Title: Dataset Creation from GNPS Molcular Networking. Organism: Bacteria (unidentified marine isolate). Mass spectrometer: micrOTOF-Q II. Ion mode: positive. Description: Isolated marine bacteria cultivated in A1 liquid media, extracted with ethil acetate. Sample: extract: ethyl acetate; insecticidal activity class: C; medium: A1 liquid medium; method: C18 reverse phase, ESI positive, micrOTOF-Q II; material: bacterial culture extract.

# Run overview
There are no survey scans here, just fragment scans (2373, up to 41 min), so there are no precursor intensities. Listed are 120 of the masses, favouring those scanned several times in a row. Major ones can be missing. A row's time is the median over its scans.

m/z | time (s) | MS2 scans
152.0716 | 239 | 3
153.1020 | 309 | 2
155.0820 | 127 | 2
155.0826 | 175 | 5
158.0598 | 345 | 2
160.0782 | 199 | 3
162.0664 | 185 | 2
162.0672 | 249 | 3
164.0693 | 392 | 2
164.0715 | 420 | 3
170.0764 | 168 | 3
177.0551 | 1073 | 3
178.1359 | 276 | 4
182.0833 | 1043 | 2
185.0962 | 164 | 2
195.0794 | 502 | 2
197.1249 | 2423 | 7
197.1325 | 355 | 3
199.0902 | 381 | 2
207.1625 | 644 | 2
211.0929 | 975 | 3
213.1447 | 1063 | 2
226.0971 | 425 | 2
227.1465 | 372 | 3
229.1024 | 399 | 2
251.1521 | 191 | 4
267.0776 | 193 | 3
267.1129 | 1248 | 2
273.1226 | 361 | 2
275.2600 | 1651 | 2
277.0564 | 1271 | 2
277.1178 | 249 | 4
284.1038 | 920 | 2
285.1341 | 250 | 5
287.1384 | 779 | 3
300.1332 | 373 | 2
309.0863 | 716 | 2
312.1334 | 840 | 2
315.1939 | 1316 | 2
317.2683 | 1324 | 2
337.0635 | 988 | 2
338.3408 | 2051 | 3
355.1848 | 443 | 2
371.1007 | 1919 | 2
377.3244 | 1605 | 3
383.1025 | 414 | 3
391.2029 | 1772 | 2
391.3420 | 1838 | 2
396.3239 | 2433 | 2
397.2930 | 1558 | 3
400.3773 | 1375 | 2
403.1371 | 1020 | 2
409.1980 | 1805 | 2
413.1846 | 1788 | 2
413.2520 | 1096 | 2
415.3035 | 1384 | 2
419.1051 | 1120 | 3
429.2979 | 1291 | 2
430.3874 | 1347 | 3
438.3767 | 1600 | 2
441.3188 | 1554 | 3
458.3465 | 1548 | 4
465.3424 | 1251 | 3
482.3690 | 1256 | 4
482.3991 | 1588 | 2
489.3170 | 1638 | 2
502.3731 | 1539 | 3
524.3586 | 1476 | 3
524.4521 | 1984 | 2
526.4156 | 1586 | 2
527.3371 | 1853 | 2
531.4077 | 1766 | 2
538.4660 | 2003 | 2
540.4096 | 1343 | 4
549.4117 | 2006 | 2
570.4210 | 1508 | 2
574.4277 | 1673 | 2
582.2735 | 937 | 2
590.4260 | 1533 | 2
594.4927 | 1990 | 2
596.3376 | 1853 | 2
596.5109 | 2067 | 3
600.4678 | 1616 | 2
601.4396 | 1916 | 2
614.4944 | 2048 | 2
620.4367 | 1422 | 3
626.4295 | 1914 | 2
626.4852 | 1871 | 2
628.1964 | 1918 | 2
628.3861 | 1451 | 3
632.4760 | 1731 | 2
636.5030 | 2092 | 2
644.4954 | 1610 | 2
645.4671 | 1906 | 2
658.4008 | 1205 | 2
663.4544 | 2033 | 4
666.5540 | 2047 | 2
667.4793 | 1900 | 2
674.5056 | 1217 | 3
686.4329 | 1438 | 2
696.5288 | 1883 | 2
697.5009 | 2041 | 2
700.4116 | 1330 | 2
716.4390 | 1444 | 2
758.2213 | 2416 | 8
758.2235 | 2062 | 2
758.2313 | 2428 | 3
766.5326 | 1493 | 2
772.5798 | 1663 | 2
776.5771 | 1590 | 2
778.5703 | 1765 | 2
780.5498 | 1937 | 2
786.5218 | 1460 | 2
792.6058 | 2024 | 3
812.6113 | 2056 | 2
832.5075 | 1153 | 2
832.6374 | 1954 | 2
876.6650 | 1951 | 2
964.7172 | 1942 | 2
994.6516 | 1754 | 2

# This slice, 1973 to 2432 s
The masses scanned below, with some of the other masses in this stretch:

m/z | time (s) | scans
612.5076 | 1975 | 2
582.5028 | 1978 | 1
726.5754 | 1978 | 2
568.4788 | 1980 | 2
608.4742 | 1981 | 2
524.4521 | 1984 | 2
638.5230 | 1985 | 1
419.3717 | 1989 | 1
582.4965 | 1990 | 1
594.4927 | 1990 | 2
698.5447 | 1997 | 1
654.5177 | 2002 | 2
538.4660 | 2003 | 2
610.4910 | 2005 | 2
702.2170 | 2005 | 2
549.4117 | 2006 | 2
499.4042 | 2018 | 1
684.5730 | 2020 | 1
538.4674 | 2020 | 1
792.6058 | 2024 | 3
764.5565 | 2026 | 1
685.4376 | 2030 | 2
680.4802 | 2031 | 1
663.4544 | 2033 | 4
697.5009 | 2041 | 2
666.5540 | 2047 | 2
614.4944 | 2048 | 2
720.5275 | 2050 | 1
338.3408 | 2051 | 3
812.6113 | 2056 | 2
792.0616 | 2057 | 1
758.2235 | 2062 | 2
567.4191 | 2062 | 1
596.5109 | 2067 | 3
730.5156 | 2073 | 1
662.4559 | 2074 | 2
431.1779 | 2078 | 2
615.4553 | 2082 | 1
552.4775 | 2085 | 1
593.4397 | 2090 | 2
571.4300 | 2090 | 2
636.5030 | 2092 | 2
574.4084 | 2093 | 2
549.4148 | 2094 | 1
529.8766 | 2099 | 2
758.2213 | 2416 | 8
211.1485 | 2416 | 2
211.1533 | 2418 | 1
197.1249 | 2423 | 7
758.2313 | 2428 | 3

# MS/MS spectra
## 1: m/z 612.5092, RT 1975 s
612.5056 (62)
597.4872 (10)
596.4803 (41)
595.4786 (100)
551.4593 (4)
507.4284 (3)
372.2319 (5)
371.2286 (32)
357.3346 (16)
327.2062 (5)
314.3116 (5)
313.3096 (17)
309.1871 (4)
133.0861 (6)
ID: Losses from the precursor: NH3 to 595.4786. Assigned product ions: 595.4786 C32H67O9+, 371.2286 C16H35O9+, 313.3096 C20H41O2+. Tentatively CCCCCCCCCCCCCCCCOCCOCCOCCOCCOCCOCCOCCOCCO or a related isomer (C32H66O9, [M+NH4]+).

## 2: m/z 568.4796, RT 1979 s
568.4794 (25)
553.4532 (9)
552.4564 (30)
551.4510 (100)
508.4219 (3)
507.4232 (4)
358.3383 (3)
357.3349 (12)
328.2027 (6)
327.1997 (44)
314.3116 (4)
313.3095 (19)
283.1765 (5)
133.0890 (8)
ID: Losses from the precursor: NH3 to 551.4510. Assigned product ions: 551.4510 C30H63O8+, 507.4232 C28H59O7+, 327.1997 C14H31O8+. Tentatively CCCCCCCCCCCCCCCCOCCOCCOCCOCCOCCOCCOCCO or a related isomer (C30H62O8, [M+NH4]+).

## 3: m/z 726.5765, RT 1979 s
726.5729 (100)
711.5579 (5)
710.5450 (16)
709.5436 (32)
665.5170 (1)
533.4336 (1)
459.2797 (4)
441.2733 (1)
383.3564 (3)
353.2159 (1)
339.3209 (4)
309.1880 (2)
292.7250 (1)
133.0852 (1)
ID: Losses from the precursor: NH3 to 709.5436. Peaks explained: 709.5436 C38H77O11+, 459.2797 C20H43O11+, 339.3209 C22H43O2+, 309.1880 C14H29O7+. Best ion formula, uncertain: C38H80NO11+.

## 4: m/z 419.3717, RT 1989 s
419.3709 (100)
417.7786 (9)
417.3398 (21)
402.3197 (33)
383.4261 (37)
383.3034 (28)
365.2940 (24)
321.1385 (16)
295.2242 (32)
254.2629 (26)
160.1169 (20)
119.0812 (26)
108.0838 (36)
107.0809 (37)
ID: Best ion formula, uncertain: C24H51O5+. Another ion of the same compound would help confirm this. Some main peaks are unassigned, so the spectrum may be mixed.

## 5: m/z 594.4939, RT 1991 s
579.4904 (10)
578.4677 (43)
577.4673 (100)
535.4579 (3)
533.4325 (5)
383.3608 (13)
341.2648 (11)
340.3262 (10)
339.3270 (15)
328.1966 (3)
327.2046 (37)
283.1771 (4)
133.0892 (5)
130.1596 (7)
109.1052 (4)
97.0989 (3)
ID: Losses from the precursor: NH3 to 577.4673. Assigned product ions: 577.4673 C32H65O8+, 533.4325 C30H61O7+. Tentatively CCCCCCCCC=CCCCCCCCCOCCOCCOCCOCCOCCOCCOCCO or a related isomer (C32H64O8, [M+NH4]+).

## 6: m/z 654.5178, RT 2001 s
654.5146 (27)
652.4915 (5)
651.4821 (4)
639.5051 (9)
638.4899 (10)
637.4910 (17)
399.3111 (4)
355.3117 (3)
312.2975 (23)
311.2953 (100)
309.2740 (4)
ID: Losses from the precursor: NH3 to 637.4910. Tentatively CCCCCCCCCCCCCCCCCC(=O)OCCOCCOCCOCCOCCOCCOCCOCCO or a related isomer (C34H68O10, [M+NH4]+). Likely class: Fatty Acyls.

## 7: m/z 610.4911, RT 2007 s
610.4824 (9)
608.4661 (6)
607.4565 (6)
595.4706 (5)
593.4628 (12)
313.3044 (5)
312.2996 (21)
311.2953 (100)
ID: Losses from the precursor: NH3 to 593.4628. Peaks explained: 593.4628 C32H65O9+, 311.2953 C20H39O2+. Tentatively CCCCCCCCCCCCCCCCCC(=O)OCCOCCOCCOCCOCCOCCOCCO or a related isomer (C32H64O9, [M+NH4]+). Likely class: Fatty Acyls.

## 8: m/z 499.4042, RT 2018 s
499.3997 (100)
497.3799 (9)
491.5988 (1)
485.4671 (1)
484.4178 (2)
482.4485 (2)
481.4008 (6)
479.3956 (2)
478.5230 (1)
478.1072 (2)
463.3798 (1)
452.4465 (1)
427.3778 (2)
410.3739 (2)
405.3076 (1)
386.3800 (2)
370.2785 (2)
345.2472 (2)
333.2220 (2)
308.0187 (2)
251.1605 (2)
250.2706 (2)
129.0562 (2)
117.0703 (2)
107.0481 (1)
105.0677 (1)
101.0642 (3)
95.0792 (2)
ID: Losses from the precursor: HF to 479.3956, 2 H2O to 463.3798.

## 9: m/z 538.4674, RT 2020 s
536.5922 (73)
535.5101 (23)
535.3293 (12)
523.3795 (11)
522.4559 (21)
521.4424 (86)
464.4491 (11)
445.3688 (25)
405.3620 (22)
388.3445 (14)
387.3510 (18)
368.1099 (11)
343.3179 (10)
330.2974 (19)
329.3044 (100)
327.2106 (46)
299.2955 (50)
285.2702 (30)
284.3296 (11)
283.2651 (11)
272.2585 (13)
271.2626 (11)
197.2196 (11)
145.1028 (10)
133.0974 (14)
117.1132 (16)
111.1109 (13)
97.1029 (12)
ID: Losses from the precursor: NH3 to 521.4424. Small ions: 117.1132 C4H13N4+.

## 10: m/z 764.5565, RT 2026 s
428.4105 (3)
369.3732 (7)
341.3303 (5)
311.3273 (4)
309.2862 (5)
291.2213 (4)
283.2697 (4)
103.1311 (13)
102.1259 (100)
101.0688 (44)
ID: Small ions: 102.1259 C6H16N+, 101.0688 C4H9N2O+.

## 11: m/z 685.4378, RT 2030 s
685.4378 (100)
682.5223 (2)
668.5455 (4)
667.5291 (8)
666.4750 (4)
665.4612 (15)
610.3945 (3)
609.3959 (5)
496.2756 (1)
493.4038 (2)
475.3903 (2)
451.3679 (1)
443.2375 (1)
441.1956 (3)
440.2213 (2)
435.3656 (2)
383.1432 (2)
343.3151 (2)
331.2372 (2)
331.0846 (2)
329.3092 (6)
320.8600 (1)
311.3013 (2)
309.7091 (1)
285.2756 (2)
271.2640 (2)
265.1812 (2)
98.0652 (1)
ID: Best ion formula, uncertain: C42H63NaO4P+. Another ion of the same compound would help confirm this.

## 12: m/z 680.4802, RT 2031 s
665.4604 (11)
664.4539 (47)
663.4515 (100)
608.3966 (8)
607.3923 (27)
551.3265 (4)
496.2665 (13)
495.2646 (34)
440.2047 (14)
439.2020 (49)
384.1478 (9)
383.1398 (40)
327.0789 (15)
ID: Losses from the precursor: NH3 to 663.4515. Fragments: 663.4515 C42H64O4P+, 607.3923 C38H56O4P+, 551.3265 C34H48O4P+, 495.2646 C30H40O4P+, 439.2020 C26H32O4P+, 383.1398 C22H24O4P+. [M+NH4]+ of C42H63O4P, probably Tris(2,4-di-tert-butylphenyl)phosphate, CC(C)(C)c1ccc(OP(=O)(Oc2ccc(C(C)(C)C)cc2C(C)(C)C)Oc2ccc(C(C)(C)C)cc2C(C)(C)C)c(C(C)(C)C)c1. Likely class: Organic phosphoric acids and derivatives.
Possible structures for C42H63O4P [M+NH4]+ (probability): Tris(2,4-di-tert-butylphenyl)phosphate, CC(C)(C)c1ccc(OP(=O)(Oc2ccc(C(C)(C)C)cc2C(C)(C)C)Oc2ccc(C(C)(C)C)cc2C(C)(C)C)c(C(C)(C)C)c1 (0.83); other (0.17)

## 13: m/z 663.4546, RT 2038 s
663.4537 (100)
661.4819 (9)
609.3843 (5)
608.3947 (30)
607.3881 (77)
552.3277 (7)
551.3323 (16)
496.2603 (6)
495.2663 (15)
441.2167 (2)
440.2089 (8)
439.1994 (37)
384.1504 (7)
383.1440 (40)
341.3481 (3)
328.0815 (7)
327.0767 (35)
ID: Elutes with scan 12, and together they fit one molecule, C42H63O4P, as [M+NH4]+ there and [M+H]+ here. Losses from the precursor: C4H8 to 607.3881. Fragments: 607.3881 C38H56O4P+, 551.3323 C34H48O4P+, 495.2663 C30H40O4P+, 439.1994 C26H32O4P+. Tentatively Tris(2,4-di-tert-butylphenyl)phosphate, CC(C)(C)c1ccc(OP(=O)(Oc2ccc(C(C)(C)C)cc2C(C)(C)C)Oc2ccc(C(C)(C)C)cc2C(C)(C)C)c(C(C)(C)C)c1 or a related isomer (C42H63O4P, [M+H]+). Likely class: Organic phosphoric acids and derivatives.
Possible structures for C42H63O4P [M+H]+ (probability): Tris(2,4-di-tert-butylphenyl)phosphate, CC(C)(C)c1ccc(OP(=O)(Oc2ccc(C(C)(C)C)cc2C(C)(C)C)Oc2ccc(C(C)(C)C)cc2C(C)(C)C)c(C(C)(C)C)c1 (0.37); tris(3,5-ditert-butylphenyl) phosphate, CC(C)(C)c1cc(OP(=O)(Oc2cc(C(C)(C)C)cc(C(C)(C)C)c2)Oc2cc(C(C)(C)C)cc(C(C)(C)C)c2)cc(C(C)(C)C)c1 (0.03); CC(C)(C)c1ccc(OP(=O)(Oc2ccccc2)Oc2ccc(C(C)(C)C)c(C(C)(C)C)c2C(C)(C)C)c(C(C)(C)C)c1C(C)(C)C (in silico) (0.03); other (0.57)

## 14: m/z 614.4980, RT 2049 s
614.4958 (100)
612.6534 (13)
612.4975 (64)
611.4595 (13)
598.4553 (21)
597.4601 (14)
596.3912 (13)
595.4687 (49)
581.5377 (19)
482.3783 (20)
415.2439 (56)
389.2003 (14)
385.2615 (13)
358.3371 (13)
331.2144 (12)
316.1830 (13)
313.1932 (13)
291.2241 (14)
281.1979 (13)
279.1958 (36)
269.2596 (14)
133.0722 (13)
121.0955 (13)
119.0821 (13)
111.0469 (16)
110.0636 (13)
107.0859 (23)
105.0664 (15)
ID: Small ions: 107.0859 C8H11+.

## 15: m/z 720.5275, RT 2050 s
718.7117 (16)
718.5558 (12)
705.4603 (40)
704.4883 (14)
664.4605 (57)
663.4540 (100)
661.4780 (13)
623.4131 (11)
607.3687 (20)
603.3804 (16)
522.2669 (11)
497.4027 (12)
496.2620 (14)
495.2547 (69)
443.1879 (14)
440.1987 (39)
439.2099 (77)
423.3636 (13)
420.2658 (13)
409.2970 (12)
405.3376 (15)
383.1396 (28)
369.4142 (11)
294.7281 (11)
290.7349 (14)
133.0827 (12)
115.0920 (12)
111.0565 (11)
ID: Losses from the precursor: C4H8 to 664.4605. Small ions: 111.0565 C5H7N2O+.

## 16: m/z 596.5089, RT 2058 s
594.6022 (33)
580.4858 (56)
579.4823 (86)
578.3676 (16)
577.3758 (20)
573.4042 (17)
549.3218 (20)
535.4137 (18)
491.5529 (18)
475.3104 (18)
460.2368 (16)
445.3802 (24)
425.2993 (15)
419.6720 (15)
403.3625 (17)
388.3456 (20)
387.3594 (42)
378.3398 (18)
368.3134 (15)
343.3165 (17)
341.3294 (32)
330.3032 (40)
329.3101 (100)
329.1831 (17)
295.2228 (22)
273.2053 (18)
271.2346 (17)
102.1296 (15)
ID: Losses from the precursor: NH3 to 579.4823. Candidate ion formulas, none certain: C38H66N3O2+, score 0.09.

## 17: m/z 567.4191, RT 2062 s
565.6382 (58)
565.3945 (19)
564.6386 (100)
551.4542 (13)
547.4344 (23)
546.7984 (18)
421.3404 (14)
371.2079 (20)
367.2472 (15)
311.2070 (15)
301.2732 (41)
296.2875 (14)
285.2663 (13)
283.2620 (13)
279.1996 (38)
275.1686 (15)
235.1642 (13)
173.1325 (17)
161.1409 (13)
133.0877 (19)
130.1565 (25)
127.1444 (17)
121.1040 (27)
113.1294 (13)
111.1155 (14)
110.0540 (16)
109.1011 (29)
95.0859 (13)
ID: Small ions: 161.1409 C6H17N4O+, 130.1565 C8H20N+, 111.1155 C8H15+, 95.0859 C7H11+.

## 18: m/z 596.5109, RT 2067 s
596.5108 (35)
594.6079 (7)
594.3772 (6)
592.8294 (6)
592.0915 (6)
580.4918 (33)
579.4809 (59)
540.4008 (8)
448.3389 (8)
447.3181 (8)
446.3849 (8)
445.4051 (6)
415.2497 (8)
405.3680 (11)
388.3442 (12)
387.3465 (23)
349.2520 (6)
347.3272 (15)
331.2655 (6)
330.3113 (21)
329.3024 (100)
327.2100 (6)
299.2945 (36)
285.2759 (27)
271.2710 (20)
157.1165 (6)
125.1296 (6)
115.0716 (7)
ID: Losses from the precursor: NH3 to 579.4809. Candidate ion formulas, none certain: C38H66N3O2+, score 0.12.

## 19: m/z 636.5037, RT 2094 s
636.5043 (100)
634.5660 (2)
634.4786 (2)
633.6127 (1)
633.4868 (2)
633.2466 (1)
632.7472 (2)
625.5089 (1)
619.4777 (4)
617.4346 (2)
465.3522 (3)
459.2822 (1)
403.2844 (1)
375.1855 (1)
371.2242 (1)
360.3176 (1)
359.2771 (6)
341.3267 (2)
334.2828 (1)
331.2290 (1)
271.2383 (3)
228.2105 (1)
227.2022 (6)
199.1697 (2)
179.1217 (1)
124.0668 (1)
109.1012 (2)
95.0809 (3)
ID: Losses from the precursor: NH3 to 619.4777. Small ions: 109.1012 C8H13+.

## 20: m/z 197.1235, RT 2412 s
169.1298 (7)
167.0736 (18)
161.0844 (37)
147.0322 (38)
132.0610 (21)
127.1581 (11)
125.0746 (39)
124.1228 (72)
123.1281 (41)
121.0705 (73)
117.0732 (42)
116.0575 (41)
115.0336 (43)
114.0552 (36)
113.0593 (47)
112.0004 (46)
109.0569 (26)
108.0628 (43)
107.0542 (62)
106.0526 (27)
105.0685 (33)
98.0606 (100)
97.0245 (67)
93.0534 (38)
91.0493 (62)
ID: Unassigned.

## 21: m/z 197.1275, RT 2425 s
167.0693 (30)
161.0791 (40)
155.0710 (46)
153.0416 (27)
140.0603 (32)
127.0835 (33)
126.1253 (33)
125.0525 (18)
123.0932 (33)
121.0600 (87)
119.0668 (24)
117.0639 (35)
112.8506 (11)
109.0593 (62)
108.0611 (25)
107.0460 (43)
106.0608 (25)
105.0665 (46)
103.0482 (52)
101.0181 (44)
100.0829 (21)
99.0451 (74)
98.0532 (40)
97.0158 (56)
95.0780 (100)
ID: Small ions: 126.1253 C8H16N+, 117.0639 C4H9N2O2+, 103.0482 C3H7N2O2+.

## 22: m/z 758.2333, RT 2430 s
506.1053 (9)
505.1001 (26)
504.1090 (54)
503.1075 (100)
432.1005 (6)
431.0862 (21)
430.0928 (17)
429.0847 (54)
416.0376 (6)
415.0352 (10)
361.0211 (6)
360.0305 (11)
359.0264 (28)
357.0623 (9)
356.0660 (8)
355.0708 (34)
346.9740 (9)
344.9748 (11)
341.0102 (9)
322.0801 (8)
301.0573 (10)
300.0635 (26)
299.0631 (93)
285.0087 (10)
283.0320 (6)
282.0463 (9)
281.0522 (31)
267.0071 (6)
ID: Candidate ion formulas, none certain: C36H40NO17+, score 0.16.

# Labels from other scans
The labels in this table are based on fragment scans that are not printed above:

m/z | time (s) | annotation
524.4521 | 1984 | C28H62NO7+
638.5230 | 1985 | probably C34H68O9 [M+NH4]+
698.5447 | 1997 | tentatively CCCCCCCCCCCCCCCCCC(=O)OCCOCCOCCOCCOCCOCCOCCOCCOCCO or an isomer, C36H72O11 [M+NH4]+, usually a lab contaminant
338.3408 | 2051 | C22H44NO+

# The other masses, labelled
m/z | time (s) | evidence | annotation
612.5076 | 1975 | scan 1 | tentatively CCCCCCCCCCCCCCCCOCCOCCOCCOCCOCCOCCOCCOCCO or an isomer, C32H66O9 [M+NH4]+, usually a lab contaminant
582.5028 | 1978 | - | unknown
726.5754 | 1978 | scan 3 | tentatively C38H80NO11+
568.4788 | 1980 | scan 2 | tentatively CCCCCCCCCCCCCCCCOCCOCCOCCOCCOCCOCCOCCO or an isomer, C30H62O8 [M+NH4]+, usually a lab contaminant
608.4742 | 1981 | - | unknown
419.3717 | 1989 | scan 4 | tentatively C24H51O5+ (the spectrum may be mixed)
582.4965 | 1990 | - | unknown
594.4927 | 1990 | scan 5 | tentatively CCCCCCCCC=CCCCCCCCCOCCOCCOCCOCCOCCOCCOCCO or an isomer, C32H64O8 [M+NH4]+, usually a lab contaminant
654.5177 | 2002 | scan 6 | tentatively CCCCCCCCCCCCCCCCCC(=O)OCCOCCOCCOCCOCCOCCOCCOCCO or an isomer, C34H68O10 [M+NH4]+, usually a lab contaminant
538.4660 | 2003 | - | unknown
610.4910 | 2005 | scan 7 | tentatively CCCCCCCCCCCCCCCCCC(=O)OCCOCCOCCOCCOCCOCCOCCO or an isomer, C32H64O9 [M+NH4]+, usually a lab contaminant
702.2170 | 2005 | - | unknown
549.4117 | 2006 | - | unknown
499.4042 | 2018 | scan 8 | unknown
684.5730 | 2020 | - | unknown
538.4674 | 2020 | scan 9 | unknown
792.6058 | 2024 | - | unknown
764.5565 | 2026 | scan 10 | unknown
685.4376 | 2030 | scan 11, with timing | probably [M+Na]+ of the molecule that gives 680.4802 (likely Tris(2,4-di-tert-butylphenyl)phosphate), usually a lab contaminant
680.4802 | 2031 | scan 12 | likely Tris(2,4-di-tert-butylphenyl)phosphate, C42H63O4P [M+NH4]+, usually a lab contaminant
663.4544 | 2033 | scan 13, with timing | probably [M+H]+ of the molecule that gives 680.4802 (likely Tris(2,4-di-tert-butylphenyl)phosphate), usually a lab contaminant
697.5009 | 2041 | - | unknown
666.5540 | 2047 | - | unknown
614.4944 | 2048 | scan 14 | unknown
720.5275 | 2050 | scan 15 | unknown
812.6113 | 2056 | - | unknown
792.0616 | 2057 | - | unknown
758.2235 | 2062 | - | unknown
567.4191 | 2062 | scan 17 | unknown
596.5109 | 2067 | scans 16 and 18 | unknown
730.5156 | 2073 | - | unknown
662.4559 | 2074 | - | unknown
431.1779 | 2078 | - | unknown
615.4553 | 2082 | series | likely a PEG-type polymer or detergent, one of a series with steps of C2H4O
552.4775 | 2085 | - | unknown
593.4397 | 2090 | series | likely a PEG-type polymer or detergent, one of a series with steps of C2H4O
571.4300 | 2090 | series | likely a PEG-type polymer or detergent, one of a series with steps of C2H4O
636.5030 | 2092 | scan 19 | unknown
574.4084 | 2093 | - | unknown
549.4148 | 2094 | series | likely a PEG-type polymer or detergent, one of a series with steps of C2H4O
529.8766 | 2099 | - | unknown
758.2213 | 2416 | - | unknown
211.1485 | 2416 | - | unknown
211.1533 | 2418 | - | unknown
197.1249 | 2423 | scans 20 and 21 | unknown
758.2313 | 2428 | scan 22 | unknown

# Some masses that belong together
- At 2031 s, 3 masses probably come from one molecule, likely Tris(2,4-di-tert-butylphenyl)phosphate (C42H63O4P), usually a lab contaminant: 680.4802 [M+NH4]+, 663.4544 [M+H]+ and 685.4376 [M+Na]+.